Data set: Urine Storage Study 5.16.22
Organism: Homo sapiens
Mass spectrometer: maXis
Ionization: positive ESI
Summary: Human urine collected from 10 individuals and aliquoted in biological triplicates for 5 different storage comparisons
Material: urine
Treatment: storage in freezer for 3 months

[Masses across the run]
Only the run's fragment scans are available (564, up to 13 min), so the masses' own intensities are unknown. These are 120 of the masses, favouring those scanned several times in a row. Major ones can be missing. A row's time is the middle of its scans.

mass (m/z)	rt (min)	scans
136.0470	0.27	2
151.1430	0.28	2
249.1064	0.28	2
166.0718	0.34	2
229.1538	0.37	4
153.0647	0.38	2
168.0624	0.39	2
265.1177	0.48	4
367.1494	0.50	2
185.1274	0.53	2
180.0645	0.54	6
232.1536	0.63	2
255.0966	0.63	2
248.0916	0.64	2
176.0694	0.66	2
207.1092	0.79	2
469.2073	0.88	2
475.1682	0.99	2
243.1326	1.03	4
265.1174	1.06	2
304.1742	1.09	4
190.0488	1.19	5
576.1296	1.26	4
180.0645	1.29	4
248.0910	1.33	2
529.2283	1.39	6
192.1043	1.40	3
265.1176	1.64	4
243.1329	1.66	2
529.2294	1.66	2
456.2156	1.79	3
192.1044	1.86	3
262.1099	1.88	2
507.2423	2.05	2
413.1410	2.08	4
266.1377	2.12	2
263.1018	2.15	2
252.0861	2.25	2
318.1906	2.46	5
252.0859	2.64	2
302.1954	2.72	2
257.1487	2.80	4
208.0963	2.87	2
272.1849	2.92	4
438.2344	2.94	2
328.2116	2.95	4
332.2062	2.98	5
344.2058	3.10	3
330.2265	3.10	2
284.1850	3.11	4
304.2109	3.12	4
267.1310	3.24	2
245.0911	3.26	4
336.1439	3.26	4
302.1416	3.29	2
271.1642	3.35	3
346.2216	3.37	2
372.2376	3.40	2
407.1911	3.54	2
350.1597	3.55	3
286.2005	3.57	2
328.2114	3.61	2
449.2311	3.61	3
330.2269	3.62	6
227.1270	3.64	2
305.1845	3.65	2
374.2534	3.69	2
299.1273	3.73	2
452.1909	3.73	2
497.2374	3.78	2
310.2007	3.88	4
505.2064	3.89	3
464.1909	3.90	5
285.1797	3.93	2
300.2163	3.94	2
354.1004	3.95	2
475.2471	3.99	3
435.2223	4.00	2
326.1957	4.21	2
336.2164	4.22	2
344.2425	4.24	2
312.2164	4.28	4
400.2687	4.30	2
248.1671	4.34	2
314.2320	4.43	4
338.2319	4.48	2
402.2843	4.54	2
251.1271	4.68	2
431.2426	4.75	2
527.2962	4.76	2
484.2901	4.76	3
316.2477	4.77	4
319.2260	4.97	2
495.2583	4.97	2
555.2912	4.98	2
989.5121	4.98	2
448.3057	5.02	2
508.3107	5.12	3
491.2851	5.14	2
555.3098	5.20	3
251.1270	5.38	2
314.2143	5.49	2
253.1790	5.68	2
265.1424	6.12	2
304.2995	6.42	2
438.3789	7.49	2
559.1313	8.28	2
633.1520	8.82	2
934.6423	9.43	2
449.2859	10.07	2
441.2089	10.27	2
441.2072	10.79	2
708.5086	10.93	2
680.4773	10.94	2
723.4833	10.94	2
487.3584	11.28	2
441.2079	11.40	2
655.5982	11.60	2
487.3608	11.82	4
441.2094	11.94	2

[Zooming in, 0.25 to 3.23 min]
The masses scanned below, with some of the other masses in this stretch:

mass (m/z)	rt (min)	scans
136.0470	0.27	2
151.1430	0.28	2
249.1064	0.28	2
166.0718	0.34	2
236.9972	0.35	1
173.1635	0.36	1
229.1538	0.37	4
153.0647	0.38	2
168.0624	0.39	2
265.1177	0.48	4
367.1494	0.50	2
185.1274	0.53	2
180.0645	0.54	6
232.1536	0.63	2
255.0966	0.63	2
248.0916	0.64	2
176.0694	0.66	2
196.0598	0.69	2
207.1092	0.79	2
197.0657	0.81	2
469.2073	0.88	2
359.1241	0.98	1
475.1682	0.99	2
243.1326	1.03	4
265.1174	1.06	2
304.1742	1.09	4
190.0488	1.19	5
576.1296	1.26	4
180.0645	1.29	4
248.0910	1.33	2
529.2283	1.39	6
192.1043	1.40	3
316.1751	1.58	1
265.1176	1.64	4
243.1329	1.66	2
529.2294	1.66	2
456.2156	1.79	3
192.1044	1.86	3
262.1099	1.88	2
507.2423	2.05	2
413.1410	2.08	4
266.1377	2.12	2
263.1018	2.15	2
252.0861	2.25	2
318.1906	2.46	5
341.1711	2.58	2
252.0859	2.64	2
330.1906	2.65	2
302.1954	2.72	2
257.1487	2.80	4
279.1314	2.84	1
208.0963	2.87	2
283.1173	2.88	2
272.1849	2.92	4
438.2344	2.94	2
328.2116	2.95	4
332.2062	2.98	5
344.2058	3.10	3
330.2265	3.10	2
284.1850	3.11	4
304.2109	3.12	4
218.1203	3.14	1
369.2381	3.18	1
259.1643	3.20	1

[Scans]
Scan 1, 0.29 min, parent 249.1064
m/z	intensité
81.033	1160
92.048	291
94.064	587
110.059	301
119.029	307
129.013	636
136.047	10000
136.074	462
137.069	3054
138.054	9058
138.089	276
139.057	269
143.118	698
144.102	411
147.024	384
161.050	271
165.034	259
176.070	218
Composition C8H14N6NaO2+; not identified further. This ion alone may not settle the call.
Peaks:
- 136.047: C4H7N3NaO+

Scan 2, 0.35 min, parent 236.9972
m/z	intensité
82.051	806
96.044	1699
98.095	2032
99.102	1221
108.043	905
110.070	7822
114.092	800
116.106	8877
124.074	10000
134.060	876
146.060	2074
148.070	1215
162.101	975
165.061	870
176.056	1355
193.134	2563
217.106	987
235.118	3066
No formula scored well. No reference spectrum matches.

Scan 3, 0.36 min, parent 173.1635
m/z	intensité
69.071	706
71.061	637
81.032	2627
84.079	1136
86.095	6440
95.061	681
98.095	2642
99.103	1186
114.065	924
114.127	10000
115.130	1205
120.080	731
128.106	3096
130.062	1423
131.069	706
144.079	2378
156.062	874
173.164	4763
Composition C9H21N2O+; not identified further.
Peaks:
- 173.164: precursor
- 128.106: C7H14NO+
- 114.127: C7H16N+
- 86.095: C5H12N+
- 84.079: C5H10N+
- 81.032: C5H5O+

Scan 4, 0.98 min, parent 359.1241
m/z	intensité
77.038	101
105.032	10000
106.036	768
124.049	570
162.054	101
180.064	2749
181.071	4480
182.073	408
Composition C18H19N2O6+; not identified further. Class: Benzene and substituted derivatives.
Peaks:
- 180.064: C9H10NO3+
- 105.032: C7H5O+

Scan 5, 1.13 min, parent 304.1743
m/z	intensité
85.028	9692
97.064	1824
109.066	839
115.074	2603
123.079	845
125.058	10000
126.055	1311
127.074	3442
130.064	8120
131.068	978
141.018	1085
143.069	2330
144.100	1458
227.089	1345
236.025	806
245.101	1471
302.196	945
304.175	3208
[M+H]+ of CAR 7:1;O2, C14H25NO6 (rule-based lipid annotation).
Peaks:
- 304.175: precursor
- 227.089: C11H15O5+
- 144.100: C7H14NO2+
- 143.069: C7H11O3+
- 130.064: C9H8N+
- 127.074: C7H11O2+
- 126.055: C6H8NO2+
- 125.058: C7H9O2+
- 123.079: C8H11O+
- 115.074: C6H11O2+
- 97.064: C6H9O+
- 85.028: C4H5O2+

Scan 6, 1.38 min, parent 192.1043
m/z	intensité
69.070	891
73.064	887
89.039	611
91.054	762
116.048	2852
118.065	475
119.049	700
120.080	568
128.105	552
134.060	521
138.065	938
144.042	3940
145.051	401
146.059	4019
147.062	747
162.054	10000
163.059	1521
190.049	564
Composition C11H14NO2+; not identified further.
Peaks:
- 162.054: C9H8NO2+
- 146.059: C9H8NO+
- 120.080: C8H10N+
- 119.049: C8H7O+
- 118.065: C8H8N+
- 116.048: C8H6N+
- 91.054: C7H7+
- 73.064: C4H9O+
- 69.070: C5H9+

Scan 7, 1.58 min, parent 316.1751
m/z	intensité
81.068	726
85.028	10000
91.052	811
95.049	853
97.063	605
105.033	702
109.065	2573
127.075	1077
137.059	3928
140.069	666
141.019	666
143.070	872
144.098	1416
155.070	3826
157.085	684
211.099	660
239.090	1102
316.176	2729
Composition C15H26NO6+; not identified further.
Peaks:
- 316.176: precursor
- 239.090: C12H15O5+
- 157.085: C8H13O3+
- 143.070: C7H11O3+
- 140.069: C7H10NO2+
- 137.059: C8H9O2+
- 127.075: C7H11O2+
- 105.033: C7H5O+
- 95.049: C6H7O+
- 85.028: C4H5O2+

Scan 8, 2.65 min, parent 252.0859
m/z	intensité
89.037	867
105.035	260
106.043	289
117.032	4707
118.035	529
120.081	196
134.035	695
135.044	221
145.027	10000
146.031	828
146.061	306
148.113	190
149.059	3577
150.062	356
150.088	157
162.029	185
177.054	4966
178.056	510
Composition C12H14NO5+; not identified further.
Peaks:
- 177.054: C10H9O3+
- 149.059: C9H9O2+
- 145.027: C9H5O2+
- 117.032: C8H5O+
- 89.037: C7H5+

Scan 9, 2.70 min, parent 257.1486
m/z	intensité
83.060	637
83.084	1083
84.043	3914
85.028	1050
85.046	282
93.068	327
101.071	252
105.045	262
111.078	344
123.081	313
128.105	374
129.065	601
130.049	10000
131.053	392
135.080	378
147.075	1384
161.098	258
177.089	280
C12H21N2O4+; most likely C12H20N2O4 as [M+H]+. No structure assigned. Class: Carboxylic acids and derivatives.
Possible structures for C12H20N2O4 [M+H]+ (probability):
- 0.15 N(2)-[(2E)-3-methylhex-2-enoyl]-glutamine, CCCC(C)=CC(=O)NC(CCC(N)=O)C(=O)O
- 0.14 5-amino-2-(hept-2-enoylamino)-5-oxopentanoic acid, CCCCC=CC(=O)NC(CCC(N)=O)C(=O)O (in silico)
- 0.71 something else
Peaks:
- 147.075: C5H11N2O3+
- 130.049: C5H8NO3+
- 129.065: C5H9N2O2+
- 85.028: C4H5O2+
- 84.043: C4H6NO+
- 83.084: C6H11+
- 83.060: C4H7N2+

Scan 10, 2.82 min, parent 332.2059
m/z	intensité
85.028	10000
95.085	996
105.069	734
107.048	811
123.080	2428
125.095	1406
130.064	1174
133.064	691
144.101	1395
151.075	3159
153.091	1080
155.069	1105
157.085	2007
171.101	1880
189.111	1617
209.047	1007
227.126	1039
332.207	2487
Fragments are those of a acylcarnitine. Mass fits CAR 9:1;O2, C16H29NO6, as [M+H]+. The places of the oxygens and of any double bond are not determined.
Peaks:
- 332.207: precursor
- 227.126: C12H19O4+
- 189.111: C9H17O4+
- 171.101: C9H15O3+
- 157.085: C8H13O3+
- 155.069: C8H11O3+
- 151.075: C9H11O2+
- 144.101: C7H14NO2+
- 133.064: C9H9O+
- 130.064: C9H8N+
- 125.095: C8H13O+
- 123.080: C8H11O+
- 107.048: C7H7O+
- 105.069: C8H9+
- 95.085: C7H11+
- 85.028: C4H5O2+

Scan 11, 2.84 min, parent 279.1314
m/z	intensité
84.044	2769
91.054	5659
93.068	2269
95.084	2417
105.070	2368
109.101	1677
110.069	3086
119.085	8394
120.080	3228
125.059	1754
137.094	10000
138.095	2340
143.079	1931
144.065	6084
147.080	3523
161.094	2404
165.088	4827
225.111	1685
Appears at about the same time as scan 9, and together they fit one molecule, C12H20N2O4, as [M+H]+ there and [M+Na]+ here. The ion is then C12H20N2NaO4+.
Peaks:
- 225.111: C12H17O4+
- 161.094: C11H13O+
- 147.080: C10H11O+
- 144.065: C6H10NO3+
- 143.079: C6H11N2O2+
- 137.094: C9H13O+
- 125.059: C7H9O2+
- 120.080: C8H10N+
- 119.085: C9H11+
- 109.101: C8H13+
- 105.070: C8H9+
- 95.084: C7H11+
- 91.054: C7H7+
- 84.044: C4H6NO+

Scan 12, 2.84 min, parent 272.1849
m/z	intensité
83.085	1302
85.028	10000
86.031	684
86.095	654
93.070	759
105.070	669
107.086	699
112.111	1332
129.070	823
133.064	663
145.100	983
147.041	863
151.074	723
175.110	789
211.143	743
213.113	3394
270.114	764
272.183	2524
Composition C14H26NO4+; not identified further.
Peaks:
- 272.183: precursor
- 175.110: C12H15O+
- 145.100: C11H13+
- 133.064: C9H9O+
- 112.111: C7H14N+
- 105.070: C8H9+
- 93.070: C7H9+
- 86.095: C5H12N+
- 85.028: C4H5O2+
- 83.085: C6H11+

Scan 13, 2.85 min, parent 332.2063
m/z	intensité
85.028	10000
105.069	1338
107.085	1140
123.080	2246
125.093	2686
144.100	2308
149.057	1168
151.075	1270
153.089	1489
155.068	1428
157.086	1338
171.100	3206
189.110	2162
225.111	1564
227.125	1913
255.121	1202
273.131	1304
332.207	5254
Level 3: CAR 9:1;O2 | C16H29NO6 | [M+H]+.
Peaks:
- 332.207: precursor
- 273.131: C13H21O6+
- 255.121: C13H19O5+
- 227.125: C12H19O4+
- 189.110: C9H17O4+
- 171.100: C9H15O3+
- 155.068: C8H11O3+
- 144.100: C7H14NO2+
- 123.080: C8H11O+
- 107.085: C8H11+
- 105.069: C8H9+
- 85.028: C4H5O2+

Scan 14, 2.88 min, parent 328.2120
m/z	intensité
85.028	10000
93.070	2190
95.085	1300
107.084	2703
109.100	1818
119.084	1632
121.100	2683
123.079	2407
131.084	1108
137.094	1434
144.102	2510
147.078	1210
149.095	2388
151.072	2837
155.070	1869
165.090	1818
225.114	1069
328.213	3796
Lipid: CAR 10:2;O (C17H29NO5, [M+H]+).
Peaks:
- 328.213: precursor
- 165.090: C10H13O2+
- 149.095: C10H13O+
- 144.102: C7H14NO2+
- 137.094: C9H13O+
- 131.084: C10H11+
- 123.079: C8H11O+
- 121.100: C9H13+
- 119.084: C9H11+
- 109.100: C8H13+
- 107.084: C8H11+
- 95.085: C7H11+
- 85.028: C4H5O2+

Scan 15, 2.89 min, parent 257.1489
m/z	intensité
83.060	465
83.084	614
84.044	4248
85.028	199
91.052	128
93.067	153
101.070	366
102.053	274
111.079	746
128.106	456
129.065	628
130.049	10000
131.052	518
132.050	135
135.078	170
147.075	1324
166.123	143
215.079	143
C12H21N2O4+; most likely C12H20N2O4 as [M+H]+. No structure assigned. Class: Carboxylic acids and derivatives.
Possible structures for C12H20N2O4 [M+H]+ (probability):
- 0.17 N(2)-[(2E)-3-methylhex-2-enoyl]-glutamine, CCCC(C)=CC(=O)NC(CCC(N)=O)C(=O)O
- 0.06 5-amino-2-(hept-2-enoylamino)-5-oxopentanoic acid, CCCCC=CC(=O)NC(CCC(N)=O)C(=O)O (in silico)
- 0.77 something else
Peaks:
- 147.075: C5H11N2O3+
- 130.049: C5H8NO3+
- 129.065: C5H9N2O2+
- 128.106: C7H14NO+
- 111.079: C7H11O+
- 84.044: C4H6NO+
- 83.060: C4H7N2+

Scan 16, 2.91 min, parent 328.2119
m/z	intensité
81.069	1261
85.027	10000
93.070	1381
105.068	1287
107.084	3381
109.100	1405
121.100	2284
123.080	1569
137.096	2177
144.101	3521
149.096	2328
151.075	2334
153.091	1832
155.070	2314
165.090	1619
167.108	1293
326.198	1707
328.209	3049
acylcarnitine; CAR 10:2;O; C17H29NO5; [M+H]+.
Peaks:
- 328.209: precursor
- 165.090: C10H13O2+
- 155.070: C8H11O3+
- 151.075: C9H11O2+
- 149.096: C10H13O+
- 144.101: C7H14NO2+
- 137.096: C9H13O+
- 123.080: C8H11O+
- 121.100: C9H13+
- 109.100: C8H13+
- 105.068: C8H9+
- 85.027: C4H5O2+
- 81.069: C6H9+

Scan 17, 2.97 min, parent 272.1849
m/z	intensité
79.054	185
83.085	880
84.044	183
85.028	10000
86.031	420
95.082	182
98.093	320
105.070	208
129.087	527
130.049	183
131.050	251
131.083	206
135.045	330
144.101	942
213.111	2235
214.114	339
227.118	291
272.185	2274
CAR 7:1, C14H25NO4, [M+H]+; acylcarnitine by its class-specific fragments.
Peaks:
- 272.185: precursor
- 144.101: C7H14NO2+
- 85.028: C4H5O2+
- 83.085: C6H11+

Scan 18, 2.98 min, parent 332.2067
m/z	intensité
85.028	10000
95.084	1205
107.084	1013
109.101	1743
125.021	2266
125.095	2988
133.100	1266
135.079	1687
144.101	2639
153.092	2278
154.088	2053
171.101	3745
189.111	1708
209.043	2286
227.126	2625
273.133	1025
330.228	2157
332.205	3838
acylcarnitine; CAR 9:1;O2; C16H29NO6; [M+H]+.
Peaks:
- 332.205: precursor
- 227.126: C12H19O4+
- 189.111: C9H17O4+
- 144.101: C7H14NO2+
- 135.079: C9H11O+
- 133.100: C10H13+
- 125.095: C8H13O+
- 125.021: C6H5O3+
- 107.084: C8H11+
- 95.084: C7H11+
- 85.028: C4H5O2+

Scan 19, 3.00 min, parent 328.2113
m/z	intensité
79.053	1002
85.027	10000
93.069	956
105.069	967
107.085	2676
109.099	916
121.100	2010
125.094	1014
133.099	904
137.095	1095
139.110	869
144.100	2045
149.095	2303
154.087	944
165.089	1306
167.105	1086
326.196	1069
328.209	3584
Level 3: CAR 10:2;O | C17H29NO5 | [M+H]+.
Peaks:
- 328.209: precursor
- 167.105: C10H15O2+
- 165.089: C10H13O2+
- 149.095: C10H13O+
- 144.100: C7H14NO2+
- 139.110: C9H15O+
- 137.095: C9H13O+
- 125.094: C8H13O+
- 121.100: C9H13+
- 107.085: C8H11+
- 105.069: C8H9+
- 93.069: C7H9+
- 85.027: C4H5O2+
- 79.053: C6H7+

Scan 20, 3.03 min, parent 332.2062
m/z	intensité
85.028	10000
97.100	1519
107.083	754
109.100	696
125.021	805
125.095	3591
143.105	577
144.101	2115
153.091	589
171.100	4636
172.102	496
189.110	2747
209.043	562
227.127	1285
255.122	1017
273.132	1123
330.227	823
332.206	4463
Lipid: CAR 9:1;O2 (C16H29NO6, [M+H]+).
Peaks:
- 332.206: precursor
- 273.132: C13H21O6+
- 189.110: C9H17O4+
- 171.100: C9H15O3+
- 144.101: C7H14NO2+
- 143.105: C8H15O2+
- 125.095: C8H13O+
- 125.021: C6H5O3+
- 109.100: C8H13+
- 97.100: C7H13+
- 85.028: C4H5O2+

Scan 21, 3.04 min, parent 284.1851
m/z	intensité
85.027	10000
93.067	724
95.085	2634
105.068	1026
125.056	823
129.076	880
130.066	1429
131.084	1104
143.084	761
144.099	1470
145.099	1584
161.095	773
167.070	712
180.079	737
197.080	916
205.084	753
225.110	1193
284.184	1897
Composition C15H26NO4+; not identified further.
Peaks:
- 284.184: precursor
- 225.110: C12H17O4+
- 145.099: C11H13+
- 143.084: C11H11+
- 131.084: C10H11+
- 95.085: C7H11+
- 85.027: C4H5O2+

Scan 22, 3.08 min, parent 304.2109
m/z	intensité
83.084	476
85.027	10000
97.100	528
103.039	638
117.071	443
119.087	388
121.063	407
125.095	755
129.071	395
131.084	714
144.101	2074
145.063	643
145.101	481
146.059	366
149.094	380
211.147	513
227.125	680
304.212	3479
[M+H]+ of CAR 8:0;O, C15H29NO5 (rule-based lipid annotation).
Peaks:
- 304.212: precursor
- 227.125: C12H19O4+
- 145.063: C10H9O+
- 144.101: C7H14NO2+
- 131.084: C10H11+
- 125.095: C8H13O+
- 103.039: C4H7O3+
- 97.100: C7H13+
- 85.027: C4H5O2+
- 83.084: C6H11+

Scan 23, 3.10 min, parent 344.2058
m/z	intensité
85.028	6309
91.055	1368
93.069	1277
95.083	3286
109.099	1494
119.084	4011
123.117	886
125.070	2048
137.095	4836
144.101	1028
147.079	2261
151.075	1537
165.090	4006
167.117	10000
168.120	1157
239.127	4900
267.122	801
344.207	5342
acylcarnitine; CAR 10:2;O2; C17H29NO6; [M+H]+.
Peaks:
- 344.207: precursor
- 239.127: C13H19O4+
- 165.090: C10H13O2+
- 151.075: C9H11O2+
- 147.079: C10H11O+
- 144.101: C7H14NO2+
- 137.095: C9H13O+
- 119.084: C9H11+
- 93.069: C7H9+
- 85.028: C4H5O2+

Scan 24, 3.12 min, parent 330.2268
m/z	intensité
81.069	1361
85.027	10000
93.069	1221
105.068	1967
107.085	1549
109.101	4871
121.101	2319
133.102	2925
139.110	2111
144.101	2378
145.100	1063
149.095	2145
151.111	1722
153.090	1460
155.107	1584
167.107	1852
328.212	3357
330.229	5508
Lipid: CAR 10:1;O (C17H31NO5, [M+H]+).
Peaks:
- 153.090: C9H13O2+
- 151.111: C10H15O+
- 149.095: C10H13O+
- 145.100: C11H13+
- 144.101: C7H14NO2+
- 139.110: C9H15O+
- 121.101: C9H13+
- 109.101: C8H13+
- 107.085: C8H11+
- 105.068: C8H9+
- 93.069: C7H9+
- 85.027: C4H5O2+
- 81.069: C6H9+

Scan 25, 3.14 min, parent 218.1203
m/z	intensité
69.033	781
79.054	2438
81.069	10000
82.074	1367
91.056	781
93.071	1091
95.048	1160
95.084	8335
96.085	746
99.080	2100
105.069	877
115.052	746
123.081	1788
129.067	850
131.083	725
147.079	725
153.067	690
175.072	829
Composition C10H20NO2S+; not identified further.
Peaks:
- 115.052: C9H7+
- 105.069: C8H9+
- 99.080: C6H11O+
- 95.084: C7H11+
- 95.048: C6H7O+
- 91.056: C4H11S+
- 81.069: C6H9+
- 79.054: C6H7+
- 69.033: C4H5O+

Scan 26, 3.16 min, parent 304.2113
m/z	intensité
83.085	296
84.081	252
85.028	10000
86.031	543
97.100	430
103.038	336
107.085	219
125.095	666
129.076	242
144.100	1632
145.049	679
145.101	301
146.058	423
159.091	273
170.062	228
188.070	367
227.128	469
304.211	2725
Lipid: CAR 8:0;O (C15H29NO5, [M+H]+).
Peaks:
- 304.211: precursor
- 146.058: C9H8NO+
- 145.049: C6H9O4+
- 144.100: C7H14NO2+
- 125.095: C8H13O+
- 97.100: C7H13+
- 85.028: C4H5O2+

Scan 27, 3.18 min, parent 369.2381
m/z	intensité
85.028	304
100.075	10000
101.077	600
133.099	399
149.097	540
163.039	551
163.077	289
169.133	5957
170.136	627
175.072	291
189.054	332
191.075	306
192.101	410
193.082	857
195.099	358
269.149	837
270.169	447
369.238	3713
Composition C19H33N2O5+; not identified further.
Peaks:
- 369.238: precursor
- 192.101: C11H14NO2+
- 169.133: C9H17N2O+
- 100.075: C5H10NO+

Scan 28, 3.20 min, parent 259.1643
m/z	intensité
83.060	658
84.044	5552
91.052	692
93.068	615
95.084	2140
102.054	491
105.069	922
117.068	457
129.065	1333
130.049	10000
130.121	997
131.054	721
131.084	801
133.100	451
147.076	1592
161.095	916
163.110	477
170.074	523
C12H23N2O4+; most likely C12H22N2O4 as [M+H]+. No structure assigned. Class: Carboxylic acids and derivatives.
Possible structures for C12H22N2O4 [M+H]+ (probability):
- 0.19 Gln-C7:0, CCCCCCC(=O)NC(CCC(N)=O)C(=O)O
- 0.10 4-methylhexanoylglutamine, CCC(C)CCC(=O)NC(CCC(N)=O)C(=O)O
- 0.06 CC(C)CCCC(=O)NC(CCC(N)=O)C(=O)O (in silico)
- 0.65 something else
Peaks:
- 163.110: C11H15O+
- 161.095: C11H13O+
- 147.076: C5H11N2O3+
- 133.100: C10H13+
- 131.084: C10H11+
- 130.121: C7H16NO+
- 130.049: C5H8NO3+
- 129.065: C5H9N2O2+
- 117.068: C9H9+
- 105.069: C8H9+
- 102.054: C4H8NO2+
- 95.084: C7H11+
- 93.068: C7H9+
- 84.044: C4H6NO+
- 83.060: C4H7N2+

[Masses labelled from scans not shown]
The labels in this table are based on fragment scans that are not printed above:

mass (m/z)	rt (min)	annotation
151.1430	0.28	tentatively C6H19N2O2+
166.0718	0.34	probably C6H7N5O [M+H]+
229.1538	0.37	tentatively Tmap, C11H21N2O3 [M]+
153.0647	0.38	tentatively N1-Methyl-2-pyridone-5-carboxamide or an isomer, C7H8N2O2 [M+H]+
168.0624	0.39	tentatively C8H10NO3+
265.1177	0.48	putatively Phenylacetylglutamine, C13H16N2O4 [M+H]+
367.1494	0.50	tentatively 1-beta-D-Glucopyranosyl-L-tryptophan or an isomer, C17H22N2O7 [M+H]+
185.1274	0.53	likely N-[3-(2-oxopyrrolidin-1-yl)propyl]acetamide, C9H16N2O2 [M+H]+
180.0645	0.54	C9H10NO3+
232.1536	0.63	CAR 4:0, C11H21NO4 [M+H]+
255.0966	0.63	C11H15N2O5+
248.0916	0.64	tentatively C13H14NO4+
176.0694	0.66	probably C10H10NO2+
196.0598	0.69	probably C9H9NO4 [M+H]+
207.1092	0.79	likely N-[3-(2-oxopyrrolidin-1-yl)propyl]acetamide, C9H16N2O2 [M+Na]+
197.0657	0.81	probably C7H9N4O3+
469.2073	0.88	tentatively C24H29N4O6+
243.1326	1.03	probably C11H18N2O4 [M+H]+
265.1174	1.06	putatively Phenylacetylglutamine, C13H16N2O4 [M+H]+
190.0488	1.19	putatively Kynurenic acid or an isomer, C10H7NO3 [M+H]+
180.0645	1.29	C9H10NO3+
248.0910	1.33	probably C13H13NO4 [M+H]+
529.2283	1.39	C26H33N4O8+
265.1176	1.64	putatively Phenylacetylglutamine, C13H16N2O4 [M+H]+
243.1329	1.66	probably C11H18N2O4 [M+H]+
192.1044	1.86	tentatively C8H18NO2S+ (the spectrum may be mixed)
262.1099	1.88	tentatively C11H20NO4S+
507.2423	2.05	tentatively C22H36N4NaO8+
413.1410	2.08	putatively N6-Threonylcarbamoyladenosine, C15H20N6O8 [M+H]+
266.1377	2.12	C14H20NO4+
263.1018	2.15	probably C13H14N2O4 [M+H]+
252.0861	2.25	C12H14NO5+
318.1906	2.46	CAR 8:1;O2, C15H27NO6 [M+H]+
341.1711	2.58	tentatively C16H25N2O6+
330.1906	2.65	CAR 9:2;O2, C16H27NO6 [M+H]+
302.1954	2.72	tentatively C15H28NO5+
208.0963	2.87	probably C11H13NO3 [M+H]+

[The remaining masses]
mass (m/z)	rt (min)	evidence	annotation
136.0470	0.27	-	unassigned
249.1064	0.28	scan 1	probably C8H14N6NaO2+
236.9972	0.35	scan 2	unassigned
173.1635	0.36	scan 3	C9H21N2O+
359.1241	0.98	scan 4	C18H19N2O6+
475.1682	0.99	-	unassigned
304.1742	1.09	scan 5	CAR 7:1;O2, C14H25NO6 [M+H]+
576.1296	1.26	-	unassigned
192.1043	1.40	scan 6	C11H14NO2+
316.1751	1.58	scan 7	C15H26NO6+
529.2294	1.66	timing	probably [2M+H]+ of the molecule that gives 265.1176 (putatively Phenylacetylglutamine)
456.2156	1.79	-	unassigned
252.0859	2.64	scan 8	C12H14NO5+
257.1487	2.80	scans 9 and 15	probably C12H20N2O4 [M+H]+
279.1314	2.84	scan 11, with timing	probably [M+Na]+ of the molecule that gives 257.1487 (C12H20N2O4)
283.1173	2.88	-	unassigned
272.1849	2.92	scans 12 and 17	CAR 7:1, C14H25NO4 [M+H]+
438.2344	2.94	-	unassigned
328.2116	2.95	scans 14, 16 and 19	CAR 10:2;O, C17H29NO5 [M+H]+
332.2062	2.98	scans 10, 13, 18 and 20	CAR 9:1;O2, C16H29NO6 [M+H]+
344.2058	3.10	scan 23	CAR 10:2;O2, C17H29NO6 [M+H]+
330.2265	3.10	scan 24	CAR 10:1;O, C17H31NO5 [M+H]+
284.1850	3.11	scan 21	C15H26NO4+
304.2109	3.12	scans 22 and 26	CAR 8:0;O, C15H29NO5 [M+H]+
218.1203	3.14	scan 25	C10H20NO2S+
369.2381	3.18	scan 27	C19H33N2O5+
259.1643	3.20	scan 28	probably C12H22N2O4 [M+H]+

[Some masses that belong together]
- At 1.64 min, 2 masses probably come from one molecule, putatively Phenylacetylglutamine (C13H16N2O4): 265.1176 [M+H]+ and 529.2294 [2M+H]+.
- At 2.80 min, 2 masses probably come from one molecule, C12H20N2O4: 257.1487 [M+H]+ and 279.1314 [M+Na]+.